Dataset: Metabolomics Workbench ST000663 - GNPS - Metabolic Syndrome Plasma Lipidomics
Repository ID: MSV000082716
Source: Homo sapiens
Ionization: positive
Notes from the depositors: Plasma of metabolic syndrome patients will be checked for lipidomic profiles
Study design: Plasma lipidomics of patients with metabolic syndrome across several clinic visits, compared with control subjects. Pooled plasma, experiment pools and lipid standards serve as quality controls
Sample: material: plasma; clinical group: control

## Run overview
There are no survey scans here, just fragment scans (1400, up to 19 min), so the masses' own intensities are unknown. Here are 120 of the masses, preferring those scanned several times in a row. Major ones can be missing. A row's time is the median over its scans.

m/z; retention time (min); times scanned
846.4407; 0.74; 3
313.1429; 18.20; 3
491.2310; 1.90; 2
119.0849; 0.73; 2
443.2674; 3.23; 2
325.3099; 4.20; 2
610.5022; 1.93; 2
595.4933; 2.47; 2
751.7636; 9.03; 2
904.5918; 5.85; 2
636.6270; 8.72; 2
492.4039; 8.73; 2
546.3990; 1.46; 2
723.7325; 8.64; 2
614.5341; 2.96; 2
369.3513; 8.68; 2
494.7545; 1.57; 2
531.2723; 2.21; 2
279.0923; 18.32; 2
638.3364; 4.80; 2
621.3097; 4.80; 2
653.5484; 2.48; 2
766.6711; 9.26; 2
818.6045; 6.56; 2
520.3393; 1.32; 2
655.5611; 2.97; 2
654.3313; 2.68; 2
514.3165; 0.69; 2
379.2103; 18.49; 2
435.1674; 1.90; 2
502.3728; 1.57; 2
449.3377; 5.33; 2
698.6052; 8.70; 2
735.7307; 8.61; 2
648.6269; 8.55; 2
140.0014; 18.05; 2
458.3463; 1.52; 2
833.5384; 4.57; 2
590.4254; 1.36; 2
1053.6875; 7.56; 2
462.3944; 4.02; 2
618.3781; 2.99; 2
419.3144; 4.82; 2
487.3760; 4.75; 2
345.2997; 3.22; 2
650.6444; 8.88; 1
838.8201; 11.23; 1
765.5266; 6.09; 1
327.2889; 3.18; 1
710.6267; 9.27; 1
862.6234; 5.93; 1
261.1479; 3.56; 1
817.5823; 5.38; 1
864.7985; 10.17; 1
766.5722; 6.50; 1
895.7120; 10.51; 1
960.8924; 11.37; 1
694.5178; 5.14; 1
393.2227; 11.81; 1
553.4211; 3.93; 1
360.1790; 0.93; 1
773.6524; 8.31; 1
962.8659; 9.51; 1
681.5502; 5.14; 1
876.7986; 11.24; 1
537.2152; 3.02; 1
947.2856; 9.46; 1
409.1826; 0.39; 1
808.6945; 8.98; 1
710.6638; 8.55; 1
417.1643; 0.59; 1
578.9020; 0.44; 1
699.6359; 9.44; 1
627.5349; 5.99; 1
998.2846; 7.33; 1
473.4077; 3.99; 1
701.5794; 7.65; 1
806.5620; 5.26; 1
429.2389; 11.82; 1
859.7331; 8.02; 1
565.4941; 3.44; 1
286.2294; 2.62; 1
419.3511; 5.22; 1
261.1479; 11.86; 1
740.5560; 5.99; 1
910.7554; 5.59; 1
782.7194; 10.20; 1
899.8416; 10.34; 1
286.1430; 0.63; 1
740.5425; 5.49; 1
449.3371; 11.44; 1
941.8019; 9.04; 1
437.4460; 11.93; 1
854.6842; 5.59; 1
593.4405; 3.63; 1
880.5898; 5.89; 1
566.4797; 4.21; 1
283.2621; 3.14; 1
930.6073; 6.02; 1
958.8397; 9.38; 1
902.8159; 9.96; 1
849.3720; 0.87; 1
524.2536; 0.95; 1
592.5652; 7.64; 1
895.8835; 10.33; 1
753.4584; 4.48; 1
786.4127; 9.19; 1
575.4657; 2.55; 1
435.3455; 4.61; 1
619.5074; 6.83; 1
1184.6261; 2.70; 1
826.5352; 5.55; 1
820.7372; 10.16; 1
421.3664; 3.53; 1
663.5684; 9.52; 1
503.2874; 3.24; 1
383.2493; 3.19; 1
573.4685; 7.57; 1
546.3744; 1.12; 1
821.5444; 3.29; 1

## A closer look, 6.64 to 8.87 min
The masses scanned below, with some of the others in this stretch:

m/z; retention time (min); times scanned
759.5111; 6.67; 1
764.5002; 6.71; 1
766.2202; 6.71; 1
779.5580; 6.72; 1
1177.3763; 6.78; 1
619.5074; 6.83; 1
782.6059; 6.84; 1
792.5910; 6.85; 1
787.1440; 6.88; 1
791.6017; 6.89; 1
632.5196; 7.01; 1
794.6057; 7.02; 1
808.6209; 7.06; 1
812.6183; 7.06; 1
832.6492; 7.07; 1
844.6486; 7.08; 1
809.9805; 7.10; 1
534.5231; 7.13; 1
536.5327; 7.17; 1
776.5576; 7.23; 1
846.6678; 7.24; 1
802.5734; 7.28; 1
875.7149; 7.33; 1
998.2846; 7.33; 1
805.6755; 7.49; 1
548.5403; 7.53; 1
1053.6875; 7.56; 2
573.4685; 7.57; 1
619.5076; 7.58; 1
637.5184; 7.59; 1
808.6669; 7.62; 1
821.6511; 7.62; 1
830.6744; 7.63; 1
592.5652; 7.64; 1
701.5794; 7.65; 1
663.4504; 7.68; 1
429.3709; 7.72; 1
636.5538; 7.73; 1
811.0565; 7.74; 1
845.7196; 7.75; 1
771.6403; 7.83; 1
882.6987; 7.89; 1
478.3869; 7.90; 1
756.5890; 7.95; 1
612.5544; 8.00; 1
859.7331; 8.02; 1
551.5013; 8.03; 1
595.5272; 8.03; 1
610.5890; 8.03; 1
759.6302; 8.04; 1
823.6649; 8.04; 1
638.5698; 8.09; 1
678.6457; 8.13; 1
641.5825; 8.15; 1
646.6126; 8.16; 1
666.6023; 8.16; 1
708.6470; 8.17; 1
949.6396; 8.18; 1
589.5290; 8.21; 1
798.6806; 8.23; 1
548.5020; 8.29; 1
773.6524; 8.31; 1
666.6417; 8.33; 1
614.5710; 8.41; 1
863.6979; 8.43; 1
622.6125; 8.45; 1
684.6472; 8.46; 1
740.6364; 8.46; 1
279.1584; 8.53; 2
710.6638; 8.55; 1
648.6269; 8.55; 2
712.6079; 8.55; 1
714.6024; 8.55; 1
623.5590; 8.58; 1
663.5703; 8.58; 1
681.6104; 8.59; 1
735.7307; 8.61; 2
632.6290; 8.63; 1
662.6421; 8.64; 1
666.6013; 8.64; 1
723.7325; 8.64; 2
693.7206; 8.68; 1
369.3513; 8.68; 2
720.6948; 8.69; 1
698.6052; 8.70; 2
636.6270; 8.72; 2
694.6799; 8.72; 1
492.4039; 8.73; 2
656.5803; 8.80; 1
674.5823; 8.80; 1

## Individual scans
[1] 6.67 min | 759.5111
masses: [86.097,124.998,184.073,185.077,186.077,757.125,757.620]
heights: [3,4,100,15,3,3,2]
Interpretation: Ranked ion formulas (unconfirmed): C41H72N2NaO9+, score 0.12.

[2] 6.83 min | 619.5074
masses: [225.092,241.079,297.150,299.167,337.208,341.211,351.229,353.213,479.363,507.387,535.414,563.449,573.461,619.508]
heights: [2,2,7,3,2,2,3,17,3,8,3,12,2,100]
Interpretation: Best ion formula, uncertain: C42H67O3+.
Peaks:
225.092: C15H13O2+
297.150: C19H21O3+
341.211: C22H29O3+
353.213: C23H29O3+
507.387: C34H51O3+
535.414: C36H55O3+ loss of C6H12
563.449: C38H59O3+ loss of C4H8
619.508: C42H67O3+ (precursor)

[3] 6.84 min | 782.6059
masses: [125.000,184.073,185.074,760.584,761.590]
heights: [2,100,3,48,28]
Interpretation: Best ion formula, uncertain: C45H85NO7P+.
Peaks:
184.073: C5H15NO4P+

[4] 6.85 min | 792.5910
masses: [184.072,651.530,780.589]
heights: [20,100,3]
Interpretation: Best ion formula, uncertain: C46H83NO7P+.

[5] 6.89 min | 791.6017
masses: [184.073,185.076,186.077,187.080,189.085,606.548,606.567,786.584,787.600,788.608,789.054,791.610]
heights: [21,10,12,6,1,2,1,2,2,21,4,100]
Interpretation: Tentatively the lipid SM 41:6;O2 (C46H83N2O6P, [M+H]+).

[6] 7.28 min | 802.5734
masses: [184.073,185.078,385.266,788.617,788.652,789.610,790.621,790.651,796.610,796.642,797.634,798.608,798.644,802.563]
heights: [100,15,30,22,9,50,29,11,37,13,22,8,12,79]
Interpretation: Best ion formula, uncertain: C47H81NO7P+.

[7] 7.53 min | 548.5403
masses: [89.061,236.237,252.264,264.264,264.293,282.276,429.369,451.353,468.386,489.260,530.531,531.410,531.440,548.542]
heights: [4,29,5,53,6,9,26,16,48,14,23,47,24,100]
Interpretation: Best ion formula, uncertain: C36H70NO2+.

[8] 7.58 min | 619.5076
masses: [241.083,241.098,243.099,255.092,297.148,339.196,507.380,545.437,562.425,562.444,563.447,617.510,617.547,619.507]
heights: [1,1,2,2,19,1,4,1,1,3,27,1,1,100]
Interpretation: Mass differences fit C4H8 to 563.447. Ranked ion formulas (unconfirmed): C35H72O6P+, score 0.16.

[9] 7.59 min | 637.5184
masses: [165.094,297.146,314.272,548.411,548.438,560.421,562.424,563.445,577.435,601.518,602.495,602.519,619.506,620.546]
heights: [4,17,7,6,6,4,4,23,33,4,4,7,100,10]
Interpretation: Ranked ion formulas (unconfirmed): C34H73N2O6S+, score 0.38.

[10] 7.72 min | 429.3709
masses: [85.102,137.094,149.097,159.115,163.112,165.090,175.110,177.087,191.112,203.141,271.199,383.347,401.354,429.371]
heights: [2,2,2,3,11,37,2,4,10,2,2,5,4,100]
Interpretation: Best ion formula, uncertain: C29H49O2+. A better scan would help confirm this.

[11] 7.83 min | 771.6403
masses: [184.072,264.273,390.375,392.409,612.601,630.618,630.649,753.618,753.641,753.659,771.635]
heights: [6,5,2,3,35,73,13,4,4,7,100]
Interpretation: Best ion formula, uncertain: C44H88N2O6P+. A better scan would help confirm this.
Peaks:
630.618: C42H80NO2+
771.635: C44H88N2O6P+ (precursor)

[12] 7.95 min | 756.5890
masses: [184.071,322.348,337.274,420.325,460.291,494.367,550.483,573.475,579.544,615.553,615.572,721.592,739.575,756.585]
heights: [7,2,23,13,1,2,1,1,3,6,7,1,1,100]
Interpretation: Mass differences fit C2H8NO4P to 615.572. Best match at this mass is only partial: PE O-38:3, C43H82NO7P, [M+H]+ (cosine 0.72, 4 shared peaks).

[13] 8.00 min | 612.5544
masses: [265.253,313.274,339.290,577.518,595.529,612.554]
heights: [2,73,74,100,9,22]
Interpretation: diacylglycerol; DG 16:0_18:1; C37H70O5; [M+NH4]+. Double-bond positions are not determined.
Peaks:
313.274: C19H37O3+
339.290: C21H39O3+
577.518: C37H69O4+ loss of H2O + NH3
595.529: C37H71O5+ loss of NH3
612.554: C37H74NO5+ (precursor)

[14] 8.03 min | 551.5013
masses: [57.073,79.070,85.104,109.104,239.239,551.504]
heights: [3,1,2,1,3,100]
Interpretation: Best ion formula, uncertain: C35H67O4+.

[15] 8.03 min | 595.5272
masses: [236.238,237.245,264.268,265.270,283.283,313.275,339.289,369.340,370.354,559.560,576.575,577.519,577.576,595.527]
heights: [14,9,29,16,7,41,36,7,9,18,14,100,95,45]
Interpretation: Appears at about the same time as scan 13, and together they fit one molecule, C37H70O5, as [M+NH4]+ there and [M+H]+ here. That would make the ion C37H71O5+.

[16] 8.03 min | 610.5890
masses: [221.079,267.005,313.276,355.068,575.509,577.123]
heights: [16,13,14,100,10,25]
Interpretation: Reads as siloxane background ion.

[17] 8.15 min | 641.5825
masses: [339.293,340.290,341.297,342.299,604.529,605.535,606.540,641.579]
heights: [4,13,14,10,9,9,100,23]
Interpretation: Ranked ion formulas (unconfirmed): C43H77O3+, score 0.09.

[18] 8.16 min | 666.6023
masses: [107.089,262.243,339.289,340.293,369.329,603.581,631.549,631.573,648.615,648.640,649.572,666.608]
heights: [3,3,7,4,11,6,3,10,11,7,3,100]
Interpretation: Composition C41H80NO5+; not identified further.

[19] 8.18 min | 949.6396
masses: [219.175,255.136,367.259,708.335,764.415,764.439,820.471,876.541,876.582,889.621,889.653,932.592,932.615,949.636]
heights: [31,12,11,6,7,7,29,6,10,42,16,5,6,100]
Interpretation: Mass differences fit NH3 to 932.615, C2H4O2 to 889.621.

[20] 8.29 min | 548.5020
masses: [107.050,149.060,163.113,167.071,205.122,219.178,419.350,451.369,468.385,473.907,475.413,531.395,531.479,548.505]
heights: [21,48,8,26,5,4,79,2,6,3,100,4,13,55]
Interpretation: [M+NH4]+ of C35H62O3; probably Irganox 1076, CCCCCCCCCCCCCCCCCCOC(=O)CCc1cc(C(C)(C)C)c(O)c(C(C)(C)C)c1 or a near isomer. A better scan would help confirm this.
Peaks:
107.050: C7H7O+
149.060: C9H9O2+
163.113: C11H15O+
167.071: C9H11O3+
205.122: C13H17O2+
475.413: C31H55O3+ loss of C4H11N
531.479: C35H63O3+ loss of NH3
548.505: C35H66NO3+ (precursor)

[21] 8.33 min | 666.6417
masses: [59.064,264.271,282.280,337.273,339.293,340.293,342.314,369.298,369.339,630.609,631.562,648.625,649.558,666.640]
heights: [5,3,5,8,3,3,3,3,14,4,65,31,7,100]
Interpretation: Composition C42H84NO4+; not identified further. A better scan would help confirm this.

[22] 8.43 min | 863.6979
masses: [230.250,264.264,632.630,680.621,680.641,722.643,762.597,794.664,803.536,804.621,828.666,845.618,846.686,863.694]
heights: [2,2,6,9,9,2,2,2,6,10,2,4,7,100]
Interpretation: Best ion formula, uncertain: C49H97N2NaO6P+. This ion alone may not settle the call.

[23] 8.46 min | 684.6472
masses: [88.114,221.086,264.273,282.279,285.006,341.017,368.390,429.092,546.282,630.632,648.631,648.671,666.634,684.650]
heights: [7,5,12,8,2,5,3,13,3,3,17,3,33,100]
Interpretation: Composition C42H86NO5+; not identified further. A better scan would help confirm this.

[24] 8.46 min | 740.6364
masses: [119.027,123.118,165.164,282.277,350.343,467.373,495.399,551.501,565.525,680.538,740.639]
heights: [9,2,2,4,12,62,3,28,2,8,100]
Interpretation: Best ion formula, uncertain: C44H86NO7+. A better scan would help confirm this.
Peaks:
350.343: C23H44NO+
467.373: C28H51O5+
740.639: C44H86NO7+ (precursor)

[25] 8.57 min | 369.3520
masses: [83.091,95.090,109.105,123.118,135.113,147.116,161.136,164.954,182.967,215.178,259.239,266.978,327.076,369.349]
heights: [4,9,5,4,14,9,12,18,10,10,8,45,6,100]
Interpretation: Low-mass fragments fit 147.116 C11H15+, 135.113 C5H15N2O2+.

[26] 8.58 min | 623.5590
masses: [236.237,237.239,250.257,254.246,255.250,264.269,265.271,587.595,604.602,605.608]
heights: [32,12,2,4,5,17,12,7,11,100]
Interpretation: Composition C39H75O5+; not identified further. Some main peaks are unassigned, so the spectrum may be mixed.

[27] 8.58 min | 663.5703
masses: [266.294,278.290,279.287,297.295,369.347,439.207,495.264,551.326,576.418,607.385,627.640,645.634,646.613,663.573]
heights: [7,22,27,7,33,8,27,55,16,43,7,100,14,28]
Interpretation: Composition C45H75O3+; not identified further. A better scan would help confirm this. Some main peaks are unassigned, so the spectrum may be mixed.

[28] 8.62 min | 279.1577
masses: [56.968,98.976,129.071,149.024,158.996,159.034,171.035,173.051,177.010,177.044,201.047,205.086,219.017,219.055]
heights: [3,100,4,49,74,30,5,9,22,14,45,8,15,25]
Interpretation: Probably not a sample metabolite as such: calcium adduct ion, CaC10H27N2O4+.

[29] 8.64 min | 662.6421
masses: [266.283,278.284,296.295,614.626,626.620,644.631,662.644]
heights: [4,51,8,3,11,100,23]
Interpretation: Best ion formula, uncertain: C43H84NO3+. A better scan would help confirm this.

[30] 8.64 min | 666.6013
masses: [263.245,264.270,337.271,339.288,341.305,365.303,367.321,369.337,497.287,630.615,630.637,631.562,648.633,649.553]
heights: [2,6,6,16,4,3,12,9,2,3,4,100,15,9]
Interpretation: Composition C41H80NO5+; not identified further. A better scan would help confirm this.

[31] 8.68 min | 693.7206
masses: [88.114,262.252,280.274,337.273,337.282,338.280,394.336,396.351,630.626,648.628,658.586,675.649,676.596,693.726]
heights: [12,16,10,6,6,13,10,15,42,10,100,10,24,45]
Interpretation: Reads as inorganic or metal-containing ion. A better scan would help confirm this.

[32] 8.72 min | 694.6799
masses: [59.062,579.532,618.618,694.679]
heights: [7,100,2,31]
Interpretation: Reads as inorganic or metal-containing ion.

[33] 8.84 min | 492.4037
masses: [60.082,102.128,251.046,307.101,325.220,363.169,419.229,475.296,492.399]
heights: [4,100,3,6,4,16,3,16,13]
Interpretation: Low-mass fragments fit 102.128 C6H16N+. Ranked ion formulas (unconfirmed): C30H54NO4+, score 0.39.

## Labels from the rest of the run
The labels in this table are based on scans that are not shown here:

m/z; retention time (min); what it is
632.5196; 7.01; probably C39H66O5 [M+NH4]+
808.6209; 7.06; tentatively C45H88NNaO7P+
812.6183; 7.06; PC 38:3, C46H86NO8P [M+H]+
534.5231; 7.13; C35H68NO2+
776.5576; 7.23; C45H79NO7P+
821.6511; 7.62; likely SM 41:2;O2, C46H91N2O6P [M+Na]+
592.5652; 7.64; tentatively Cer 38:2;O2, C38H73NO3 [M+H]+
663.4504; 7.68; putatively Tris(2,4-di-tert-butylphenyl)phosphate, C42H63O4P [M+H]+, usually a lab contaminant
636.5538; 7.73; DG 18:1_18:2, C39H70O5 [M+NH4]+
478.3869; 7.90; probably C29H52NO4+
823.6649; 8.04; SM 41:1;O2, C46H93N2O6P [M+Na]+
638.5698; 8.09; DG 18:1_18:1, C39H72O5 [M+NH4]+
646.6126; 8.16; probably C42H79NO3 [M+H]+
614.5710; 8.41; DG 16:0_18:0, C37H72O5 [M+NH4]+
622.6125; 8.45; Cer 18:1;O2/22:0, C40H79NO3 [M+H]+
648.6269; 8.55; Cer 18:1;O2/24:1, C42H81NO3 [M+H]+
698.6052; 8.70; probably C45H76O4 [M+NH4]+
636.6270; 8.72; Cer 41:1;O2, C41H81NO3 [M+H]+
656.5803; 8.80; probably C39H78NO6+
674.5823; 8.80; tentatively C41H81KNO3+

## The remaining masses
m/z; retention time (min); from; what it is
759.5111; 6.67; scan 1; unassigned
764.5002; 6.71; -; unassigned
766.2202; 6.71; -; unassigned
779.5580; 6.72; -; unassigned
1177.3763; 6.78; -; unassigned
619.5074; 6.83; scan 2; tentatively C42H67O3+
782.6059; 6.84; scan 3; tentatively C45H85NO7P+
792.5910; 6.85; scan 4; tentatively C46H83NO7P+
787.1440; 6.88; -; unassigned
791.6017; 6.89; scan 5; tentatively SM 41:6;O2, C46H83N2O6P [M+H]+
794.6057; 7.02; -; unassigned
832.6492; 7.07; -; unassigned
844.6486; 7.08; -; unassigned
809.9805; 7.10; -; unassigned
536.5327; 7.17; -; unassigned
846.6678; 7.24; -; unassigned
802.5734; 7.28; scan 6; tentatively C47H81NO7P+
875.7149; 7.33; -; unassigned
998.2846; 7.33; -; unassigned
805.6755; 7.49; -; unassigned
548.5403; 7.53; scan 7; tentatively C36H70NO2+
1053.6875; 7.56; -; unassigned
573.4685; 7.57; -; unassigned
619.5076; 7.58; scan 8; unassigned
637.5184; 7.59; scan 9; unassigned
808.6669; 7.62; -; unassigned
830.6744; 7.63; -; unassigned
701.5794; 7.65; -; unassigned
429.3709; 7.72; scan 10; tentatively C29H49O2+
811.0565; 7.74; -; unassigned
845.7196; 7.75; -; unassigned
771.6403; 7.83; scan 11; tentatively C44H88N2O6P+
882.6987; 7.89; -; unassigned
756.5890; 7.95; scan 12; unassigned
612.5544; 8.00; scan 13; DG 16:0_18:1, C37H70O5 [M+NH4]+
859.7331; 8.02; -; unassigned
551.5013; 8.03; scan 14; tentatively C35H67O4+
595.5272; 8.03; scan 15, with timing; probably [M+H]+ of the molecule that gives 612.5544 (DG 16:0_18:1)
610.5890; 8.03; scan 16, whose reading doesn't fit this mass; unassigned
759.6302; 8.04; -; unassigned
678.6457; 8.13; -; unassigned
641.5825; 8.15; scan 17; unassigned
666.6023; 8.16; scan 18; probably C41H80NO5+
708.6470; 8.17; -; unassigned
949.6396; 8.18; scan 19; unassigned
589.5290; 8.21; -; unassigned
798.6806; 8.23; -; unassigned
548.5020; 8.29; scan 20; likely Irganox 1076 or an isomer, C35H62O3 [M+NH4]+, usually a lab contaminant
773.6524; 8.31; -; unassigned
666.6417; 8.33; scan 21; probably C42H84NO4+
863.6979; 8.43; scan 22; tentatively C49H97N2NaO6P+
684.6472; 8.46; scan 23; probably C42H86NO5+
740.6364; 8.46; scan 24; tentatively C44H86NO7+
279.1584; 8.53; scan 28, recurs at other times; probably a calcium adduct ion (perhaps background, or a peak's tail)
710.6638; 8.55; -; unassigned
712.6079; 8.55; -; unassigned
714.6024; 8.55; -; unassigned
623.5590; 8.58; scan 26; probably C39H75O5+ (the spectrum may be mixed)
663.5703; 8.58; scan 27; probably C45H75O3+ (the spectrum may be mixed)
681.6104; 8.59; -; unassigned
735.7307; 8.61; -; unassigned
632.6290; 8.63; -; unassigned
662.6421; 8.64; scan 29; tentatively C43H84NO3+
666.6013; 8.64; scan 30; probably C41H80NO5+
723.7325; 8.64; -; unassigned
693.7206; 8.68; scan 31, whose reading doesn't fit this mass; unassigned
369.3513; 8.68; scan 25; unassigned
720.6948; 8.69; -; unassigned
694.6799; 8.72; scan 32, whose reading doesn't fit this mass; unassigned
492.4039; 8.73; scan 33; unassigned

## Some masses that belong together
- At 8.00 min, 2 masses probably come from one molecule, DG 16:0_18:1 (C37H70O5): 612.5544 [M+NH4]+ and 595.5272 [M+H]+.